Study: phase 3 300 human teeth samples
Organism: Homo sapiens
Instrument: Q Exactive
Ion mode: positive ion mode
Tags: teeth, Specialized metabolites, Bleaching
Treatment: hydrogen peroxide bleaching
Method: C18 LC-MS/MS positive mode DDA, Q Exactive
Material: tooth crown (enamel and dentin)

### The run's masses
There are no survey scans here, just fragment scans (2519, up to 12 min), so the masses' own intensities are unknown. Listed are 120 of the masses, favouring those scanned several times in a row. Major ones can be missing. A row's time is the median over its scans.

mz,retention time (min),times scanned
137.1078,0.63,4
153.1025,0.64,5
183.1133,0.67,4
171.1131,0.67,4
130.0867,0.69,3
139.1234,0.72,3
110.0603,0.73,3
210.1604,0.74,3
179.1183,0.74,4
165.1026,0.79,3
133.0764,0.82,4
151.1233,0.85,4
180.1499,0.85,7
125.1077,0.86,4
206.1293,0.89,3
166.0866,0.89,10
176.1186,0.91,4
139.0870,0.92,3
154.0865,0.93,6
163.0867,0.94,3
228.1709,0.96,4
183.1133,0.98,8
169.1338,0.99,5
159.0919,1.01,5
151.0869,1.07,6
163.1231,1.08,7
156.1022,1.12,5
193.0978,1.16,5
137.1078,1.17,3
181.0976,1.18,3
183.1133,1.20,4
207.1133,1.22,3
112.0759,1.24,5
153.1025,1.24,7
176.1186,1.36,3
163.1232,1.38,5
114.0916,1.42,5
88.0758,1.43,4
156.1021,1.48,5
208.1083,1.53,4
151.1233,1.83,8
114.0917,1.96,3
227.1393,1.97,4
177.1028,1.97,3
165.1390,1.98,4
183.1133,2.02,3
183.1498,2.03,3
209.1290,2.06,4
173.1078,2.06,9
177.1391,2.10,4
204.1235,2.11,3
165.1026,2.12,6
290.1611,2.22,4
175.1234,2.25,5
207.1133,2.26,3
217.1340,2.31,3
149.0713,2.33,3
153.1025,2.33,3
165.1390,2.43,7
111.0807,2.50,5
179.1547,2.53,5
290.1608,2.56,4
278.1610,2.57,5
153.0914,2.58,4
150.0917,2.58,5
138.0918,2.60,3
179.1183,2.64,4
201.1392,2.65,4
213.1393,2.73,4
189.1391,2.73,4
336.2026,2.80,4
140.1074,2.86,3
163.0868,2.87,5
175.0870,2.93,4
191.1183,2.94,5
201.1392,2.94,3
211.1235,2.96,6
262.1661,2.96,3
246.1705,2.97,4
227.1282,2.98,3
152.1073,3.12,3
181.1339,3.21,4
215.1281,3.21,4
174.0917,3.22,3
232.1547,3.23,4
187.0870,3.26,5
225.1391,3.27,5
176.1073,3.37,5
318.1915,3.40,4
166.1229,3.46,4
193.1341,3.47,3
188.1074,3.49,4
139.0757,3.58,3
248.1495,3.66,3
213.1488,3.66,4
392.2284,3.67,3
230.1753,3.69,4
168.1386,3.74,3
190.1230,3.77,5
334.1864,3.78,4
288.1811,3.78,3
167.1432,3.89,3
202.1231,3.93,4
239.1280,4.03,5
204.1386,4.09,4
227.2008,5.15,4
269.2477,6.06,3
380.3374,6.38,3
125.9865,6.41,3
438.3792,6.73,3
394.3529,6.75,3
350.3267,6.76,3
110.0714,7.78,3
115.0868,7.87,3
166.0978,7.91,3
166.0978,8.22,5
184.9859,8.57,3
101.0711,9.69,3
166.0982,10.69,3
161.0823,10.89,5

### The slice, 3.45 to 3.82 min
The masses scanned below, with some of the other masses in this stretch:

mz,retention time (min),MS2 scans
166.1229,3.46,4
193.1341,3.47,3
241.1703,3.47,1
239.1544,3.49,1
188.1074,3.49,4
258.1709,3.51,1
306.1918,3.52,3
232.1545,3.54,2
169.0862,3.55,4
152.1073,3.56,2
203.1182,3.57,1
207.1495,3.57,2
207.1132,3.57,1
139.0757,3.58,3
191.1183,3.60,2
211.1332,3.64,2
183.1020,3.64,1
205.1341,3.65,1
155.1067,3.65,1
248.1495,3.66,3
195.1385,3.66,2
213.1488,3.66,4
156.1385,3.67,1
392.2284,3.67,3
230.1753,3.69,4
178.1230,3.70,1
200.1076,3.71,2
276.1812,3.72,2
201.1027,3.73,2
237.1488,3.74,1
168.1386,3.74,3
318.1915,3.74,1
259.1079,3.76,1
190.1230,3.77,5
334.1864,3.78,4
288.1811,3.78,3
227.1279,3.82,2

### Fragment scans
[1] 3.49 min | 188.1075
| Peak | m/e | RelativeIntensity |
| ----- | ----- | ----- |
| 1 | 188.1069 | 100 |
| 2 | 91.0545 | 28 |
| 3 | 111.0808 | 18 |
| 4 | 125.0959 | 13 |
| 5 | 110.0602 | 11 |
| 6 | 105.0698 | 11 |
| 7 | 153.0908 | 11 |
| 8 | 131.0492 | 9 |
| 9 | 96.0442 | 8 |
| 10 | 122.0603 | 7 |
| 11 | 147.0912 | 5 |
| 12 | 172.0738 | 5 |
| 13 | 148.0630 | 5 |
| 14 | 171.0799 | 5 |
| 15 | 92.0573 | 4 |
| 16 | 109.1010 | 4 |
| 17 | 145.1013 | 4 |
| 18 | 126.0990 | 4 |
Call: The ion is C12H14NO+.
Peak assignments: 91.0545 = C7H7+ (loss of C5H7NO); 96.0442 = C5H6NO+ (loss of C7H8); 105.0698 = C8H9+ (loss of C4H5NO); 110.0602 = C6H8NO+ (loss of C6H6); 111.0808 = C7H11O+ (loss of C5H3N); 122.0603 = C7H8NO+ (loss of C5H6); 131.0492 = C9H7O+ (loss of C3H7N); 145.1013 = C11H13+ (loss of HNCO); 188.1069 = C12H14NO+ precursor

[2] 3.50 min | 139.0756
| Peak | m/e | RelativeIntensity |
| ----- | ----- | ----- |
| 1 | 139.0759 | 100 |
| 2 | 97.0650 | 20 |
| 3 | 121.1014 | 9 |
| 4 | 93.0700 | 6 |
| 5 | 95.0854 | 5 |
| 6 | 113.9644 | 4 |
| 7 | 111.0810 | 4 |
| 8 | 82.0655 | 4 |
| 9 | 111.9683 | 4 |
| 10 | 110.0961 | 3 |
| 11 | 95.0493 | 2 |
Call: The ion is C8H11O2+.
Peak assignments: 93.0700 = C7H9+ (loss of CH2O2); 95.0493 = C6H7O+ (loss of C2H4O); 95.0854 = C7H11+ (loss of CO2); 97.0650 = C6H9O+ (loss of C2H2O); 111.0810 = C7H11O+ (loss of CO); 139.0759 = C8H11O2+ precursor
Ranked candidates for C8H10O2 [M+H]+: 2-Acetyl-3,5-dimethylfuran, CC(=O)c1oc(C)cc1C, p=9%; 3-Acetyl-2,5-dimethylfuran, CC(=O)c1cc(C)oc1C, p=7%; 1-(4,5-dimethylfuran-2-yl)ethanone, CC(=O)c1cc(C)c(C)o1, p=4%; [(E)-hex-2-en-4-ynyl] acetate, CC#CC=CCOC(C)=O, p=3%; something else, p=77%

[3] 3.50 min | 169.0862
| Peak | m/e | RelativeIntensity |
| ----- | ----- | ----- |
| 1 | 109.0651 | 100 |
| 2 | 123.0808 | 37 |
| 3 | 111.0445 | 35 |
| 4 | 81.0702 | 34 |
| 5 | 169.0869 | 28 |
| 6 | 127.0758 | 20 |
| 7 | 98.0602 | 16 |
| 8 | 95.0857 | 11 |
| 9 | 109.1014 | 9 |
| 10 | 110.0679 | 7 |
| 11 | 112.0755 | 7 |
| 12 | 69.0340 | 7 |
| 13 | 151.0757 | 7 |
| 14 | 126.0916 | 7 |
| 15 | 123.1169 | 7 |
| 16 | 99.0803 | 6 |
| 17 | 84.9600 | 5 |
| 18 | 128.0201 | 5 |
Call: The ion is C9H13O3+.
Peak assignments: 69.0340 = C4H5O+; 81.0702 = C6H9+ (loss of C3H4O3); 95.0857 = C7H11+ (loss of C2H2O3); 99.0803 = C6H11O+ (loss of C3H2O2); 109.0651 = C7H9O+ (loss of C2H4O2); 111.0445 = C6H7O2+ (loss of C3H6O); 123.0808 = C8H11O+ (loss of CH2O2); 127.0758 = C7H11O2+ (loss of C2H2O); 151.0757 = C9H11O2+ (loss of H2O); 169.0869 = C9H13O3+ precursor

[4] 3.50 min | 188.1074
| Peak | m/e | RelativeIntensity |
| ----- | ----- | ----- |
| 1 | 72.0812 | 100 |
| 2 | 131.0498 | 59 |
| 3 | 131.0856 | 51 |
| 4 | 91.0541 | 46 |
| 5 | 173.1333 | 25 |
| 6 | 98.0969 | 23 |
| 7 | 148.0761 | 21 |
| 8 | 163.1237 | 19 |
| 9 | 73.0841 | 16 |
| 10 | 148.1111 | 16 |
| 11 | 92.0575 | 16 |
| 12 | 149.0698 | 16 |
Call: Best ion formula, uncertain: C12H14NO+.
Peak assignments: 72.0812 = C4H10N+; 91.0541 = C7H7+ (loss of C5H7NO); 131.0498 = C9H7O+ (loss of C3H7N); 131.0856 = C10H11+ (loss of C2H3NO); 148.0761 = C9H10NO+ (loss of C3H4)

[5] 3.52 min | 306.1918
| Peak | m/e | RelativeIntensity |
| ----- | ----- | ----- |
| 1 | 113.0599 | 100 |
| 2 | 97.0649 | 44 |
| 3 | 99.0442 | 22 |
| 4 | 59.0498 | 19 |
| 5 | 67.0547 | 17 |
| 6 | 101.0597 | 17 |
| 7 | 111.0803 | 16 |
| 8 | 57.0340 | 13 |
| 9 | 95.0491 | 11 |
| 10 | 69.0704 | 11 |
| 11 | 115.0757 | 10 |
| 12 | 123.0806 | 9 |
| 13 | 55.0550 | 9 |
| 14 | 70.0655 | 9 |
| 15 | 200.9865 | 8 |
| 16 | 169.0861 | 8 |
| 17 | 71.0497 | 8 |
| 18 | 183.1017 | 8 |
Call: C14H28NO6+; most likely C14H24O6 as [M+NH4]+. No structure assigned.
Peak assignments: 55.0550 = C4H7+; 57.0340 = C3H5O+; 59.0498 = C3H7O+; 67.0547 = C5H7+; 69.0704 = C5H9+; 71.0497 = C4H7O+; 95.0491 = C6H7O+; 97.0649 = C6H9O+; 99.0442 = C5H7O2+; 101.0597 = C5H9O2+; 111.0803 = C7H11O+; 113.0599 = C6H9O2+; 115.0757 = C6H11O2+; 123.0806 = C8H11O+

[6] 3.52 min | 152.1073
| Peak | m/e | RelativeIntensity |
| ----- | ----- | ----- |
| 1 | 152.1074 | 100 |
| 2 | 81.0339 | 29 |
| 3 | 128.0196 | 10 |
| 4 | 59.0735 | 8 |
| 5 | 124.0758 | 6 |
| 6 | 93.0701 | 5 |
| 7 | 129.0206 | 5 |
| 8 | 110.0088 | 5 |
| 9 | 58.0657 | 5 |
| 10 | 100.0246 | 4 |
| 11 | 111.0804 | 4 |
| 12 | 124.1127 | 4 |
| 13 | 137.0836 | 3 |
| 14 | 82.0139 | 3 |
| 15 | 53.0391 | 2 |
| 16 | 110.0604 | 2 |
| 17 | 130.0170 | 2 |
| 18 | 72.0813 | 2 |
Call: The ion is C9H14NO+.
Peak assignments: 53.0391 = C4H5+ (loss of C5H9NO); 58.0657 = C3H8N+ (loss of C6H6O); 72.0813 = C4H10N+ (loss of C5H4O); 81.0339 = C5H5O+ (loss of C4H9N); 93.0701 = C7H9+ (loss of C2H5NO); 110.0604 = C6H8NO+ (loss of C3H6); 111.0804 = C7H11O+ (loss of C2H3N); 124.0758 = C7H10NO+ (loss of C2H4); 124.1127 = C8H14N+ (loss of CO); 137.0836 = C8H11NO+•; 152.1074 = C9H14NO+ precursor

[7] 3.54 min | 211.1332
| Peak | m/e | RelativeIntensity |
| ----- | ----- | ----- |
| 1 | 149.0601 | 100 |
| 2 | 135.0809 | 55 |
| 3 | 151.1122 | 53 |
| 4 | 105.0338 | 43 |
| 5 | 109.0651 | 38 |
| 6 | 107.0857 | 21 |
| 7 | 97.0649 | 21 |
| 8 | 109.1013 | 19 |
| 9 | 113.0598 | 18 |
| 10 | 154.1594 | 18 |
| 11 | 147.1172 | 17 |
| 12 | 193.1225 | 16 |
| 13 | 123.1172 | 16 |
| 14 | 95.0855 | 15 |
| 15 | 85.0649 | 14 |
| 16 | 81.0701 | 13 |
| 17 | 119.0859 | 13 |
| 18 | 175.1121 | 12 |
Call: The ion is C12H19O3+.
Peak assignments: 81.0701 = C6H9+; 85.0649 = C5H9O+; 95.0855 = C7H11+; 97.0649 = C6H9O+; 105.0338 = C7H5O+; 107.0857 = C8H11+; 109.0651 = C7H9O+; 109.1013 = C8H13+; 113.0598 = C6H9O2+ (loss of C6H10O); 119.0859 = C9H11+ (loss of C3H8O3); 123.1172 = C9H15+ (loss of C3H4O3); 135.0809 = C9H11O+ (loss of C3H8O2); 147.1172 = C11H15+ (loss of CH2O2 + H2O); 149.0601 = C9H9O2+; 151.1122 = C10H15O+ (loss of C2H4O2); 175.1121 = C12H15O+ (loss of 2 H2O); 193.1225 = C12H17O2+ (loss of H2O)

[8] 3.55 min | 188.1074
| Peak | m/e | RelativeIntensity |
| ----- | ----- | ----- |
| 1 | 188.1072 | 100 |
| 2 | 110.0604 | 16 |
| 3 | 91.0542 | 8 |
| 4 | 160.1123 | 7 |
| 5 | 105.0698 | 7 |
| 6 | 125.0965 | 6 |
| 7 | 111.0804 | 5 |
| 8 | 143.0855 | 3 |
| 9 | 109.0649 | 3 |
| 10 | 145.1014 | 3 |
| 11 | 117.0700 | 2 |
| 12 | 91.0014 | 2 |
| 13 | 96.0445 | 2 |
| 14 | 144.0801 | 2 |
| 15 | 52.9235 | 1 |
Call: The ion is C12H14NO+.
Peak assignments: 91.0542 = C7H7+ (loss of C5H7NO); 96.0445 = C5H6NO+ (loss of C7H8); 105.0698 = C8H9+ (loss of C4H5NO); 109.0649 = C7H9O+ (loss of C5H5N); 110.0604 = C6H8NO+ (loss of C6H6); 111.0804 = C7H11O+ (loss of C5H3N); 117.0700 = C9H9+ (loss of C3H5NO); 143.0855 = C11H11+ (loss of CH3NO); 145.1014 = C11H13+ (loss of HNCO); 160.1123 = C11H14N+ (loss of CO); 188.1072 = C12H14NO+ precursor

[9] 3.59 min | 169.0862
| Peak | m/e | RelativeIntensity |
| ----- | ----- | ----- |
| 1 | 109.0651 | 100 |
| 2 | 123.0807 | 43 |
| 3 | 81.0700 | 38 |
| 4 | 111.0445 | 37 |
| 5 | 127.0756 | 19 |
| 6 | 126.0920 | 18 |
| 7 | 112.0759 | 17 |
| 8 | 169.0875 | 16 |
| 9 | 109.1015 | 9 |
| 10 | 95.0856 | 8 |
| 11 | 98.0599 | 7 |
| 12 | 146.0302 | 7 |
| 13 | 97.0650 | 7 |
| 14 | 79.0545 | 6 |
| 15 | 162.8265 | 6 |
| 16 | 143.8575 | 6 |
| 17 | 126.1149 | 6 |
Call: C9H13O3+; most likely C9H12O3 as [M+H]+. No structure assigned.
Peak assignments: 79.0545 = C6H7+ (loss of C3H6O3); 81.0700 = C6H9+ (loss of C3H4O3); 95.0856 = C7H11+ (loss of C2H2O3); 97.0650 = C6H9O+ (loss of C3H4O2); 109.0651 = C7H9O+ (loss of C2H4O2); 111.0445 = C6H7O2+ (loss of C3H6O); 123.0807 = C8H11O+ (loss of CH2O2); 127.0756 = C7H11O2+ (loss of C2H2O); 169.0875 = C9H13O3+ precursor
Ranked candidates for C9H12O3 [M+H]+: 3-methyl-2-(3-oxobutyl)-2H-furan-5-one, CC(=O)CCC1OC(=O)C=C1C, p=24%; CC(=O)CCC1=C(C)COC1=O (in silico), p=8%; 3,5-dimethyl-5-(2-oxopropyl)furan-2-one, CC(=O)CC1(C)C=C(C)C(=O)O1, p=5%; 2-(3-oxobutyl)cyclopentane-1,3-dione, CC(=O)CCC1C(=O)CCC1=O, p=3%; something else, p=60%

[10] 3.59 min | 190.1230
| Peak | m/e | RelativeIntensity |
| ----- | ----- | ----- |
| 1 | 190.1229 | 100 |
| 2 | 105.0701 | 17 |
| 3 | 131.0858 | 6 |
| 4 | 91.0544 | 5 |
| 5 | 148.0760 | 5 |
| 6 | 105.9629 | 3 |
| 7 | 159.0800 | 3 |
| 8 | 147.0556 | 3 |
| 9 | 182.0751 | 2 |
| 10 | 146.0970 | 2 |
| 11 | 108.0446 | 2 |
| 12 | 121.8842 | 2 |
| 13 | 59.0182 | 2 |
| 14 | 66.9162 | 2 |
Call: The ion is C12H16NO+.
Peak assignments: 91.0544 = C7H7+ (loss of C5H9NO); 105.0701 = C8H9+ (loss of C4H7NO); 108.0446 = C6H6NO+ (loss of C6H10); 131.0858 = C10H11+ (loss of C2H5NO); 146.0970 = C10H12N+ (loss of C2H4O); 148.0760 = C9H10NO+ (loss of C3H6); 159.0800 = C11H11O+ (loss of CH5N); 190.1229 = C12H16NO+ precursor

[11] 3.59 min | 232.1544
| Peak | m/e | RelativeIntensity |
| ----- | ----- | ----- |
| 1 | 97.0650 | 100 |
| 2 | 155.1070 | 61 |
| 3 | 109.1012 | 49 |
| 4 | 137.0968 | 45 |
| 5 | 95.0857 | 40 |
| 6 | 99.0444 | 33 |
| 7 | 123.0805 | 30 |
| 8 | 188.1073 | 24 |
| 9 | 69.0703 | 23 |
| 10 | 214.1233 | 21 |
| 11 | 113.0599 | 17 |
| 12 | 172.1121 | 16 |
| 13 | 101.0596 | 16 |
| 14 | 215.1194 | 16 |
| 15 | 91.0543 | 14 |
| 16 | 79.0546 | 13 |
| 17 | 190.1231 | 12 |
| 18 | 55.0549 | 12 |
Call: C11H22NO4+; most likely C11H18O4 as [M+NH4]+. No structure assigned.
Peak assignments: 55.0549 = C4H7+; 69.0703 = C5H9+; 79.0546 = C6H7+; 91.0543 = C7H7+; 95.0857 = C7H11+; 97.0650 = C6H9O+; 99.0444 = C5H7O2+; 101.0596 = C5H9O2+; 109.1012 = C8H13+; 113.0599 = C6H9O2+; 123.0805 = C8H11O+; 137.0968 = C9H13O+; 155.1070 = C9H15O2+ (loss of C2H7NO2)

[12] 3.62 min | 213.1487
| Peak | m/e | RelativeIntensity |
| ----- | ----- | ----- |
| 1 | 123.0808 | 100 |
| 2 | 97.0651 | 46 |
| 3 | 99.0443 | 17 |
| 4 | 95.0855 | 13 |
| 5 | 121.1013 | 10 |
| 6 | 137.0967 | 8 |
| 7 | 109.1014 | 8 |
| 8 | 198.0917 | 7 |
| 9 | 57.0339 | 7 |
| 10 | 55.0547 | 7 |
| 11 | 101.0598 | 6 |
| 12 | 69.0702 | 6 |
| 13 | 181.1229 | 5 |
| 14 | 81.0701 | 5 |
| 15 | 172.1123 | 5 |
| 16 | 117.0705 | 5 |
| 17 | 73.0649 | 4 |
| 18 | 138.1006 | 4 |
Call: The ion is C12H21O3+.
Peak assignments: 55.0547 = C4H7+; 57.0339 = C3H5O+; 69.0702 = C5H9+; 73.0649 = C4H9O+; 81.0701 = C6H9+; 95.0855 = C7H11+; 97.0651 = C6H9O+; 99.0443 = C5H7O2+; 101.0598 = C5H9O2+; 109.1014 = C8H13+; 117.0705 = C9H9+; 121.1013 = C9H13+ (loss of C3H8O3); 123.0808 = C8H11O+ (loss of C4H10O2); 137.0967 = C9H13O+ (loss of C3H8O2); 181.1229 = C11H17O2+ (loss of CH4O)

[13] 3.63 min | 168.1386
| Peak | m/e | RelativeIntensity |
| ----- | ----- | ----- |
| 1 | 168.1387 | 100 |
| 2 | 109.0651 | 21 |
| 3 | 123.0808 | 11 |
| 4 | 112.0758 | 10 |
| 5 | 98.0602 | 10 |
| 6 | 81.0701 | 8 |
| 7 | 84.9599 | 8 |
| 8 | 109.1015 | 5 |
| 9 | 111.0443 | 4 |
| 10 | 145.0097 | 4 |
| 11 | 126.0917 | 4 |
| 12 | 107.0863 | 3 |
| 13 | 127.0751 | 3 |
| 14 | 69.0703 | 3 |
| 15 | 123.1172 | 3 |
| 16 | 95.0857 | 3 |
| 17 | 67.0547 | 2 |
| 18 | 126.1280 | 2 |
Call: C10H18NO+; most likely C10H17NO as [M+H]+. No structure assigned.
Peak assignments: 67.0547 = C5H7+; 69.0703 = C5H9+ (loss of C5H9NO); 81.0701 = C6H9+ (loss of C4H9NO); 95.0857 = C7H11+ (loss of C3H7NO); 98.0602 = C5H8NO+ (loss of C5H10); 107.0863 = C8H11+ (loss of C2H7NO); 109.0651 = C7H9O+ (loss of C3H9N); 109.1015 = C8H13+ (loss of C2H5NO); 112.0758 = C6H10NO+ (loss of C4H8); 123.0808 = C8H11O+ (loss of C2H7N); 123.1172 = C9H15+ (loss of CH3NO); 126.0917 = C7H12NO+ (loss of C3H6); 126.1280 = C8H16N+ (loss of C2H2O); 168.1387 = C10H18NO+ precursor

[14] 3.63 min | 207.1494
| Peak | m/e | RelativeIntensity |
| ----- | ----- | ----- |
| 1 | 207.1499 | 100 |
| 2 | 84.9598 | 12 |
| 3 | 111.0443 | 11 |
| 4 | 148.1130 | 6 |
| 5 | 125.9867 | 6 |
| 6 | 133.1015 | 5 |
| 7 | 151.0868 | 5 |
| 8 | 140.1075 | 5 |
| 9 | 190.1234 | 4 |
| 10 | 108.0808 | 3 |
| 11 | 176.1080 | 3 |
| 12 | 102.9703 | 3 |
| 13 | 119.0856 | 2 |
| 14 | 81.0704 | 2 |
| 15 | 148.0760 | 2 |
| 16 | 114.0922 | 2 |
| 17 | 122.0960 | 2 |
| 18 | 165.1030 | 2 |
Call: The ion is C12H19N2O+. A better scan would help confirm this.
Peak assignments: 81.0704 = C6H9+; 108.0808 = C7H10N+ (loss of C5H9NO); 114.0922 = C6H12NO+ (loss of C6H7N); 119.0856 = C9H11+ (loss of C3H8N2O); 122.0960 = C8H12N+ (loss of C4H7NO); 133.1015 = C10H13+ (loss of C2H6N2O); 140.1075 = C8H14NO+ (loss of C4H5N); 148.0760 = C9H10NO+ (loss of C3H9N); 148.1130 = C10H14N+ (loss of C2H5NO); 151.0868 = C8H11N2O+ (loss of C4H8); 165.1030 = C9H13N2O+ (loss of C3H6); 176.1080 = C11H14NO+ (loss of CH5N); 190.1234 = C12H16NO+ (loss of NH3); 207.1499 = C12H19N2O+ precursor

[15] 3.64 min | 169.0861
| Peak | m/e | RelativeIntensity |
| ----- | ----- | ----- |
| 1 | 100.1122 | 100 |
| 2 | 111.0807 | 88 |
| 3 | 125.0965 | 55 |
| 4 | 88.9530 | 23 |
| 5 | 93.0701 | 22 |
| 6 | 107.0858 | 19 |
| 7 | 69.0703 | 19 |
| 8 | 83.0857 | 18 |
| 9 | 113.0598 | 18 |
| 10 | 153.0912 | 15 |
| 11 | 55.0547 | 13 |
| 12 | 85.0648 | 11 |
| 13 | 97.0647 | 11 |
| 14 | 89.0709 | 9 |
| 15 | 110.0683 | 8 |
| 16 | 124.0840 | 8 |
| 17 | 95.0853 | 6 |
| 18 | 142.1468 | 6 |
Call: The ion is C9H13O3+.
Peak assignments: 55.0547 = C4H7+; 69.0703 = C5H9+; 83.0857 = C6H11+ (loss of C3H2O3); 85.0648 = C5H9O+ (loss of C4H4O2); 93.0701 = C7H9+ (loss of C2H4O3); 95.0853 = C7H11+ (loss of C2H2O3); 97.0647 = C6H9O+ (loss of C3H4O2); 107.0858 = C8H11+ (loss of CH2O3); 111.0807 = C7H11O+ (loss of C2H2O2); 113.0598 = C6H9O2+ (loss of C3H4O); 125.0965 = C8H13O+ (loss of CO2)

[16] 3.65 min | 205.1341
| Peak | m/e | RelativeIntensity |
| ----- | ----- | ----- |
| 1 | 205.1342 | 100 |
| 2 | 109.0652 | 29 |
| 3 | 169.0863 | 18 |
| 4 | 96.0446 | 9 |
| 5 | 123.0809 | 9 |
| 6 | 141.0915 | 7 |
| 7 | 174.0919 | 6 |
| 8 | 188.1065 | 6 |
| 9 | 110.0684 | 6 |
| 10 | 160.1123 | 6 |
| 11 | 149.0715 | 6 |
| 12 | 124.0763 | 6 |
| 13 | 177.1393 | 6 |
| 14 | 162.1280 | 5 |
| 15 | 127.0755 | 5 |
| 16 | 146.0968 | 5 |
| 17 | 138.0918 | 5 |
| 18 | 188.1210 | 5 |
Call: Best ion formula, uncertain: C12H17N2O+.
Peak assignments: 96.0446 = C5H6NO+; 109.0652 = C7H9O+ (loss of C5H8N2); 123.0809 = C8H11O+ (loss of C4H6N2); 124.0763 = C7H10NO+ (loss of C5H7N); 138.0918 = C8H12NO+ (loss of C4H5N); 146.0968 = C10H12N+ (loss of C2H5NO); 149.0715 = C8H9N2O+ (loss of C4H8); 160.1123 = C11H14N+ (loss of CH3NO); 162.1280 = C11H16N+ (loss of HNCO); 174.0919 = C11H12NO+ (loss of CH5N); 177.1393 = C11H17N2+ (loss of CO); 205.1342 = C12H17N2O+ precursor

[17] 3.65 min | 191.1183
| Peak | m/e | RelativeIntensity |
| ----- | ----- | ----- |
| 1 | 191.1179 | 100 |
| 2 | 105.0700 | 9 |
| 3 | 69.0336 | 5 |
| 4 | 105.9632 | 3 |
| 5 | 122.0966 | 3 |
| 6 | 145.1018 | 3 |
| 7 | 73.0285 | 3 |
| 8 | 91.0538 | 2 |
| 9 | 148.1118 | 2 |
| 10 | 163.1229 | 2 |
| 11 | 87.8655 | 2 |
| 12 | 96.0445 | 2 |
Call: C11H15N2O+; most likely C11H14N2O as [M+H]+. No structure assigned.
Peak assignments: 69.0336 = C4H5O+; 91.0538 = C7H7+; 96.0445 = C5H6NO+ (loss of C6H9N); 105.0700 = C8H9+ (loss of C3H6N2O); 122.0966 = C8H12N+ (loss of C3H3NO); 148.1118 = C10H14N+ (loss of HNCO); 163.1229 = C10H15N2+ (loss of CO); 191.1179 = C11H15N2O+ precursor
Ranked candidates for C11H14N2O [M+H]+: 1-ethenyl-3-(2-phenylethyl)urea, C=CNC(=O)NCCc1ccccc1, p=39%; something else, p=61%

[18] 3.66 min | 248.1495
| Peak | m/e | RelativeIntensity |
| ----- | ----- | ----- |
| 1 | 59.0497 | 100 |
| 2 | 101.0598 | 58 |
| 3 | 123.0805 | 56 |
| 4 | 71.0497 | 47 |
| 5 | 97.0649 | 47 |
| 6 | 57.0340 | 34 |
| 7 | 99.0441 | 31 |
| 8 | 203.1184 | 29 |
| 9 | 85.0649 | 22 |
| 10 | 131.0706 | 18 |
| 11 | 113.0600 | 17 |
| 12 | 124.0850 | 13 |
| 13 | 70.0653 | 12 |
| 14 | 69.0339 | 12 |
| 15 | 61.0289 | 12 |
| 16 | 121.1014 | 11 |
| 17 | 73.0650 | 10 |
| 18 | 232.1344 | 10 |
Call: C11H22NO5+; most likely C11H18O5 as [M+NH4]+. No structure assigned.
Peak assignments: 57.0340 = C3H5O+; 59.0497 = C3H7O+; 61.0289 = C2H5O2+; 69.0339 = C4H5O+; 71.0497 = C4H7O+; 73.0650 = C4H9O+; 85.0649 = C5H9O+; 97.0649 = C6H9O+; 99.0441 = C5H7O2+; 101.0598 = C5H9O2+; 113.0600 = C6H9O2+; 121.1014 = C9H13+; 123.0805 = C8H11O+; 131.0706 = C6H11O3+

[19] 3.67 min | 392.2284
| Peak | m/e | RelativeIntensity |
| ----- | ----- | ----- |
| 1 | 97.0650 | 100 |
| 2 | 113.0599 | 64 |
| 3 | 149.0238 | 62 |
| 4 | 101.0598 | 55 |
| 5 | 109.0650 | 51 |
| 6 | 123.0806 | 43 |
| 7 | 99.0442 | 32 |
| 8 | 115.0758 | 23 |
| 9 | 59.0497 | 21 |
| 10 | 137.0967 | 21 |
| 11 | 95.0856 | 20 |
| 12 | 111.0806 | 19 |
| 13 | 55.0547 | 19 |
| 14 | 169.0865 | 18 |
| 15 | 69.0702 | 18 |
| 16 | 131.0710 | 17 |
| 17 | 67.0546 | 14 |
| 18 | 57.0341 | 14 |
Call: C18H34NO8+; most likely C18H30O8 as [M+NH4]+. No structure assigned.
Peak assignments: 55.0547 = C4H7+; 57.0341 = C3H5O+; 59.0497 = C3H7O+; 67.0546 = C5H7+; 69.0702 = C5H9+; 95.0856 = C7H11+; 97.0650 = C6H9O+; 99.0442 = C5H7O2+; 101.0598 = C5H9O2+; 109.0650 = C7H9O+; 111.0806 = C7H11O+; 113.0599 = C6H9O2+; 115.0758 = C6H11O2+; 123.0806 = C8H11O+; 131.0710 = C6H11O3+; 137.0967 = C9H13O+; 149.0238 = C8H5O3+; 169.0865 = C9H13O3+
Ranked candidates for C18H30O8 [M+NH4]+: CC(OCC1CO1)C(OCC1CO1)C(OCC1CO1)C(C)OCC1CO1, p=7%; C(OCC(COCC1CO1)C(COCC1CO1)COCC1CO1)C1CO1, p=4%; something else, p=89%

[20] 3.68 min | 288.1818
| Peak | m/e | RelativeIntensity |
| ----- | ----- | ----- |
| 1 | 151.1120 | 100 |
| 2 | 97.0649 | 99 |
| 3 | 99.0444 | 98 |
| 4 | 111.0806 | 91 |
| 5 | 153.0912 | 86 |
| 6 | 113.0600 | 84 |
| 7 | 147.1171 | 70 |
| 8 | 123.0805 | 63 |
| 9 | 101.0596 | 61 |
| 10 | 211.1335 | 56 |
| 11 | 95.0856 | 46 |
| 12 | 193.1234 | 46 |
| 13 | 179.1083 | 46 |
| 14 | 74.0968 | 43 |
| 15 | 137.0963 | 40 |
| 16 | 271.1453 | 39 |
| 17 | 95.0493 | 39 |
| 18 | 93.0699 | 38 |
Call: The ion is C14H26NO5+.
Peak assignments: 93.0699 = C7H9+; 95.0493 = C6H7O+; 95.0856 = C7H11+; 97.0649 = C6H9O+; 99.0444 = C5H7O2+; 101.0596 = C5H9O2+; 111.0806 = C7H11O+; 113.0600 = C6H9O2+; 123.0805 = C8H11O+; 137.0963 = C9H13O+; 147.1171 = C11H15+; 151.1120 = C10H15O+; 153.0912 = C9H13O2+; 193.1234 = C12H17O2+; 211.1335 = C12H19O3+ (loss of C2H7NO2)

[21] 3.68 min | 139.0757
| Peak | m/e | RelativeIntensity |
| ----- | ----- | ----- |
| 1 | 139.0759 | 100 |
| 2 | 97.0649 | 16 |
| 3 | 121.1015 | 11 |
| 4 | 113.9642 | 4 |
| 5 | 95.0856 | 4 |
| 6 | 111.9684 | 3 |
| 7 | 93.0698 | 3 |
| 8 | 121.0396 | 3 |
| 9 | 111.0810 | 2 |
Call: The ion is C8H11O2+.
Peak assignments: 93.0698 = C7H9+ (loss of CH2O2); 95.0856 = C7H11+ (loss of CO2); 97.0649 = C6H9O+ (loss of C2H2O); 111.0810 = C7H11O+ (loss of CO); 139.0759 = C8H11O2+ precursor
Ranked candidates for C8H10O2 [M+H]+: Anisyl alcohol, COc1ccc(CO)cc1, p=5%; [(E)-hex-2-en-4-ynyl] acetate, CC#CC=CCOC(C)=O, p=4%; 3-Acetyl-2,5-dimethylfuran, CC(=O)c1cc(C)oc1C, p=3%; something else, p=88%

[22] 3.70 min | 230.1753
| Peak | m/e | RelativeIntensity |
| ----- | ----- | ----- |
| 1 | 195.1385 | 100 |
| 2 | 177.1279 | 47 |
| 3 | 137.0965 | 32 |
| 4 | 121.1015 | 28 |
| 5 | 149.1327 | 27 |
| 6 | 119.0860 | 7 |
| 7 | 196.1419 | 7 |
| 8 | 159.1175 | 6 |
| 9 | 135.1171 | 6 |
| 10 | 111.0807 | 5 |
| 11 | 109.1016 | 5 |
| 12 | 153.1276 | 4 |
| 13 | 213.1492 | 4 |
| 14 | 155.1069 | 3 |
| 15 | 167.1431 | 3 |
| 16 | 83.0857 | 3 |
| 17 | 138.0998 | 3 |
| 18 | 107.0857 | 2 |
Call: C12H24NO3+; most likely C12H20O3 as [M+NH4]+. No structure assigned. Likely class: Lactones.
Peak assignments: 109.1016 = C8H13+; 111.0807 = C7H11O+; 119.0860 = C9H11+; 121.1015 = C9H13+; 135.1171 = C10H15+; 137.0965 = C9H13O+; 149.1327 = C11H17+; 153.1276 = C10H17O+ (loss of C2H7NO2); 159.1175 = C12H15+; 177.1279 = C12H17O+ (loss of 2 H2O + NH3); 195.1385 = C12H19O2+ (loss of H2O + NH3)

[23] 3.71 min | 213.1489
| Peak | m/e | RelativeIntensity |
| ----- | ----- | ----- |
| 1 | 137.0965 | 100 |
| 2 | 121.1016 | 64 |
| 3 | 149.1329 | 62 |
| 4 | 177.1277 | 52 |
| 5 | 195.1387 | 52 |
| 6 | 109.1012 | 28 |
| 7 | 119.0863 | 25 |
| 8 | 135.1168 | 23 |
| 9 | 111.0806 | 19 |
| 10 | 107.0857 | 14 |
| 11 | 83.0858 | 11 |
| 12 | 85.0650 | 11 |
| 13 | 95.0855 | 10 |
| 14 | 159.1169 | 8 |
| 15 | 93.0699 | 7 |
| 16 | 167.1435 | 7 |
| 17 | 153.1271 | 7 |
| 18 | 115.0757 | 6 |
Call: Elutes with scan 22, and the two masses fit one molecule, C12H20O3, as [M+NH4]+ there and [M+H]+ here. So this ion is probably C12H21O3+.
Peak assignments: 83.0858 = C6H11+; 85.0650 = C5H9O+; 93.0699 = C7H9+; 95.0855 = C7H11+; 107.0857 = C8H11+; 109.1012 = C8H13+; 111.0806 = C7H11O+; 115.0757 = C6H11O2+ (loss of C6H10O); 119.0863 = C9H11+; 121.1016 = C9H13+ (loss of C3H8O3); 135.1168 = C10H15+ (loss of C2H6O3); 137.0965 = C9H13O+ (loss of C3H8O2); 149.1329 = C11H17+ (loss of CH2O2 + H2O); 153.1271 = C10H17O+ (loss of C2H4O2); 159.1169 = C12H15+ (loss of 3 H2O); 167.1435 = C11H19O+ (loss of CH2O2); 177.1277 = C12H17O+ (loss of 2 H2O); 195.1387 = C12H19O2+ (loss of H2O)

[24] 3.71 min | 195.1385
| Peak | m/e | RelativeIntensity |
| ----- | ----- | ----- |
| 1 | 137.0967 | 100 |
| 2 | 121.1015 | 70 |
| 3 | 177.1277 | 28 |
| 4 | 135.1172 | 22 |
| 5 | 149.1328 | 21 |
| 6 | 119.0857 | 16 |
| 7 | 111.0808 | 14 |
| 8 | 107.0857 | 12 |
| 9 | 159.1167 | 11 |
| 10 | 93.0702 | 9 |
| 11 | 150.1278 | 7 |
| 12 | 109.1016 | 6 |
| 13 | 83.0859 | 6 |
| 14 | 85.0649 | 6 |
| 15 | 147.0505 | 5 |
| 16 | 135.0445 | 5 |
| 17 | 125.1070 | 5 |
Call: Appears at about the same time as scan 22, and together they fit one molecule, C12H20O3, as [M+NH4]+ there and [M+H-H2O]+ here. The ion is then C12H19O2+.
Peak assignments: 83.0859 = C6H11+; 85.0649 = C5H9O+; 93.0702 = C7H9+; 107.0857 = C8H11+ (loss of C4H8O2); 109.1016 = C8H13+ (loss of C4H6O2); 111.0808 = C7H11O+ (loss of C5H8O); 119.0857 = C9H11+ (loss of C3H8O2); 121.1015 = C9H13+ (loss of C3H6O2); 135.1172 = C10H15+ (loss of C2H4O2); 137.0967 = C9H13O+ (loss of C3H6O); 149.1328 = C11H17+ (loss of CH2O2); 159.1167 = C12H15+ (loss of 2 H2O); 177.1277 = C12H17O+ (loss of H2O)

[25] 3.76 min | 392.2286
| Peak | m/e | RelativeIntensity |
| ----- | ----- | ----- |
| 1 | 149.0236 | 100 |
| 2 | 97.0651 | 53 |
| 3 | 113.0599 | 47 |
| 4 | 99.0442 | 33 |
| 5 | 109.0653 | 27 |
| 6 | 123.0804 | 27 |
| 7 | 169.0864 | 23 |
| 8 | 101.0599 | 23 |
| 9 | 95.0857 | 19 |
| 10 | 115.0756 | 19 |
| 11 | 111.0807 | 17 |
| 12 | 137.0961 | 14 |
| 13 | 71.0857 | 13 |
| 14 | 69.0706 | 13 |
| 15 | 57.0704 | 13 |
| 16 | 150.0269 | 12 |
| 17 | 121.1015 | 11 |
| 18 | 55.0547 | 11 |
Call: C18H34NO8+; most likely C18H30O8 as [M+NH4]+. No structure assigned.
Peak assignments: 55.0547 = C4H7+; 57.0704 = C4H9+; 69.0706 = C5H9+; 71.0857 = C5H11+; 95.0857 = C7H11+; 97.0651 = C6H9O+; 99.0442 = C5H7O2+; 101.0599 = C5H9O2+; 109.0653 = C7H9O+; 111.0807 = C7H11O+; 113.0599 = C6H9O2+; 115.0756 = C6H11O2+; 121.1015 = C9H13+; 123.0804 = C8H11O+; 137.0961 = C9H13O+; 149.0236 = C8H5O3+; 169.0864 = C9H13O3+

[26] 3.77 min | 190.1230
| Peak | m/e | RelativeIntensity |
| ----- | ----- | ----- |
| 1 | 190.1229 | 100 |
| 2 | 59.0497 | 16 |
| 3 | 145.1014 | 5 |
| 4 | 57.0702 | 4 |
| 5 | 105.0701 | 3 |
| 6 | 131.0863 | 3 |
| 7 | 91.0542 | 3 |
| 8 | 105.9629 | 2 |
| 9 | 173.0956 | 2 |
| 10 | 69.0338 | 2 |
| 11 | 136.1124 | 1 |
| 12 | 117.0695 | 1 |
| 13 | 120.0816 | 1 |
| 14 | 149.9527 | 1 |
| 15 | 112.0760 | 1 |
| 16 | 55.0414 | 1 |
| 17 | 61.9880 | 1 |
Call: The ion is C12H16NO+.
Peak assignments: 57.0702 = C4H9+; 59.0497 = C3H7O+; 69.0338 = C4H5O+; 91.0542 = C7H7+ (loss of C5H9NO); 105.0701 = C8H9+ (loss of C4H7NO); 112.0760 = C6H10NO+ (loss of C6H6); 117.0695 = C9H9+ (loss of C3H7NO); 120.0816 = C8H10N+ (loss of C4H6O); 131.0863 = C10H11+ (loss of C2H5NO); 136.1124 = C9H14N+ (loss of C3H2O); 145.1014 = C11H13+ (loss of CH3NO); 190.1229 = C12H16NO+ precursor

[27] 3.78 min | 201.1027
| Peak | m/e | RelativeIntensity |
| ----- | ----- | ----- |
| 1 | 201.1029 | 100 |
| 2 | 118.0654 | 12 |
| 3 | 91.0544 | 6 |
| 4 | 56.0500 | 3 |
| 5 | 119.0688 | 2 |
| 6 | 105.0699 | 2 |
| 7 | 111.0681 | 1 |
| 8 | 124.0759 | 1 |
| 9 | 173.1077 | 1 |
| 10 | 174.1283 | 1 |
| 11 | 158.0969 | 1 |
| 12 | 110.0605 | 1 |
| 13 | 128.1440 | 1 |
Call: C12H13N2O+; most likely C12H12N2O as [M+H]+. No structure assigned.
Peak assignments: 56.0500 = C3H6N+; 91.0544 = C7H7+; 105.0699 = C8H9+ (loss of C4H4N2O); 110.0605 = C6H8NO+ (loss of C6H5N); 118.0654 = C8H8N+ (loss of C4H5NO); 124.0759 = C7H10NO+ (loss of C5H3N); 158.0969 = C11H12N+ (loss of HNCO); 173.1077 = C11H13N2+ (loss of CO); 201.1029 = C12H13N2O+ precursor
Ranked candidates for C12H12N2O [M+H]+: 4-benzylidene-2-ethyl-1H-imidazol-5-one, CCC1=NC(=Cc2ccccc2)C(=O)N1, p=38%; something else, p=62%

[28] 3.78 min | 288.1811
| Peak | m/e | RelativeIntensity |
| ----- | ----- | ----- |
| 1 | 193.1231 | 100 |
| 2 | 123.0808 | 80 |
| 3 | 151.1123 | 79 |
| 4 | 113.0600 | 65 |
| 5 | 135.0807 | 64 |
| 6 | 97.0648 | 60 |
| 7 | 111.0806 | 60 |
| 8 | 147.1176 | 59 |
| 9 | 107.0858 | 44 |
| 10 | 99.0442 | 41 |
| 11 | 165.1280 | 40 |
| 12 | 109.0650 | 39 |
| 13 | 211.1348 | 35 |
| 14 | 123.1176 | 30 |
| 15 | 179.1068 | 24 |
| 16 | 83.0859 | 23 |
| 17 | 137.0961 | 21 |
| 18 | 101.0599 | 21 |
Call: C14H26NO5+; most likely C14H22O5 as [M+NH4]+. No structure assigned.
Peak assignments: 83.0859 = C6H11+; 97.0648 = C6H9O+; 99.0442 = C5H7O2+; 101.0599 = C5H9O2+; 107.0858 = C8H11+; 109.0650 = C7H9O+; 111.0806 = C7H11O+; 113.0600 = C6H9O2+; 123.0808 = C8H11O+; 123.1176 = C9H15+; 135.0807 = C9H11O+; 137.0961 = C9H13O+; 147.1176 = C11H15+; 151.1123 = C10H15O+; 165.1280 = C11H17O+; 179.1068 = C11H15O2+; 193.1231 = C12H17O2+
Ranked candidates for C14H22O5 [M+NH4]+: CC(=O)OCC=C(C)C1OC(=O)C(C)(C)C(O)C1C, p=6%; Botrylactone, CC1CC2(C)OC(C)(C1O)C1(C)OC(=O)C(C)C2O1, p=4%; CC(=O)OC1CCC2(C)OC(=O)CCC2OC1(C)C, p=4%; something else, p=86%

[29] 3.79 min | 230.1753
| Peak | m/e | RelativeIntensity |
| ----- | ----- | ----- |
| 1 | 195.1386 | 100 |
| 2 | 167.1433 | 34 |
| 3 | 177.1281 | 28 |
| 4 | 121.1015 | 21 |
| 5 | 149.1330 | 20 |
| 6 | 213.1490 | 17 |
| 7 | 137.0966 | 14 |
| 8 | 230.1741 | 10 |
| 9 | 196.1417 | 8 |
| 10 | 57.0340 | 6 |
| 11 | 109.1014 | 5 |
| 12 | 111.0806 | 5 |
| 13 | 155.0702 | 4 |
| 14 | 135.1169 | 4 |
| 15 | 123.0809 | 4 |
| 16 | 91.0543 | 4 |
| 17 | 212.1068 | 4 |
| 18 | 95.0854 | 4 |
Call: C12H24NO3+; most likely C12H20O3 as [M+NH4]+. No structure assigned.
Peak assignments: 57.0340 = C3H5O+; 109.1014 = C8H13+; 111.0806 = C7H11O+; 121.1015 = C9H13+; 123.0809 = C8H11O+; 135.1169 = C10H15+; 137.0966 = C9H13O+; 149.1330 = C11H17+; 167.1433 = C11H19O+ (loss of CH5NO2); 177.1281 = C12H17O+ (loss of 2 H2O + NH3); 195.1386 = C12H19O2+ (loss of H2O + NH3); 213.1490 = C12H21O3+ (loss of NH3); 230.1741 = C12H24NO3+ precursor

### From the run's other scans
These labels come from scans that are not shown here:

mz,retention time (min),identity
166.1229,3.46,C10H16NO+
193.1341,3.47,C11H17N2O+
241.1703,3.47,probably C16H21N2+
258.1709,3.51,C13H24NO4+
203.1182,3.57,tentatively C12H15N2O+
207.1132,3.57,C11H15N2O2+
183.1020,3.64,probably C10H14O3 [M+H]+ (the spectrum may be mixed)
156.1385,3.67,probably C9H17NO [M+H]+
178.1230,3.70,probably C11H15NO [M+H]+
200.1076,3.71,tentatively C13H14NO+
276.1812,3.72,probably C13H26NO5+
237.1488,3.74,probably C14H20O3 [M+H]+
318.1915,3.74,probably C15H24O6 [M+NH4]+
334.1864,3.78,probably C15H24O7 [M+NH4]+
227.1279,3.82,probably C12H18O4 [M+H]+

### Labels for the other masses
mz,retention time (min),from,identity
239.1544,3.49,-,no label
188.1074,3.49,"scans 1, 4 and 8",C12H14NO+
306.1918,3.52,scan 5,probably C14H24O6 [M+NH4]+
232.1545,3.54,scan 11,probably C11H18O4 [M+NH4]+
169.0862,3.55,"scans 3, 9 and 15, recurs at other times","probably C9H12O3 [M+H]+ (perhaps background, or a peak's tail)"
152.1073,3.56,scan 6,C9H14NO+
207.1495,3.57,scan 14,probably C12H19N2O+
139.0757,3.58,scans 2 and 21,C8H11O2+
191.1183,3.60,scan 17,probably C11H14N2O [M+H]+
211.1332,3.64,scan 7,C12H19O3+
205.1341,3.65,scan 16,tentatively C12H17N2O+
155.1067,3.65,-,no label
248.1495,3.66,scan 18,probably C11H18O5 [M+NH4]+
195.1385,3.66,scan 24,C12H19O2+
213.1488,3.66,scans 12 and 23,probably C12H20O3 [M+H]+
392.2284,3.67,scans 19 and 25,probably C18H30O8 [M+NH4]+
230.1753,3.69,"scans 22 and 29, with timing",probably [M+NH4]+ of the molecule that gives 213.1488 (C12H20O3)
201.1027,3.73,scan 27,probably C12H12N2O [M+H]+
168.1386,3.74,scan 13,probably C10H17NO [M+H]+
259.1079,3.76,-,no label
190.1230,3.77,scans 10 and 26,C12H16NO+
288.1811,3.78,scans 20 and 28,probably C14H22O5 [M+NH4]+

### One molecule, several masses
- At 3.66 min, 2 masses probably come from one molecule, C12H20O3: 213.1488 [M+H]+ and 230.1753 [M+NH4]+.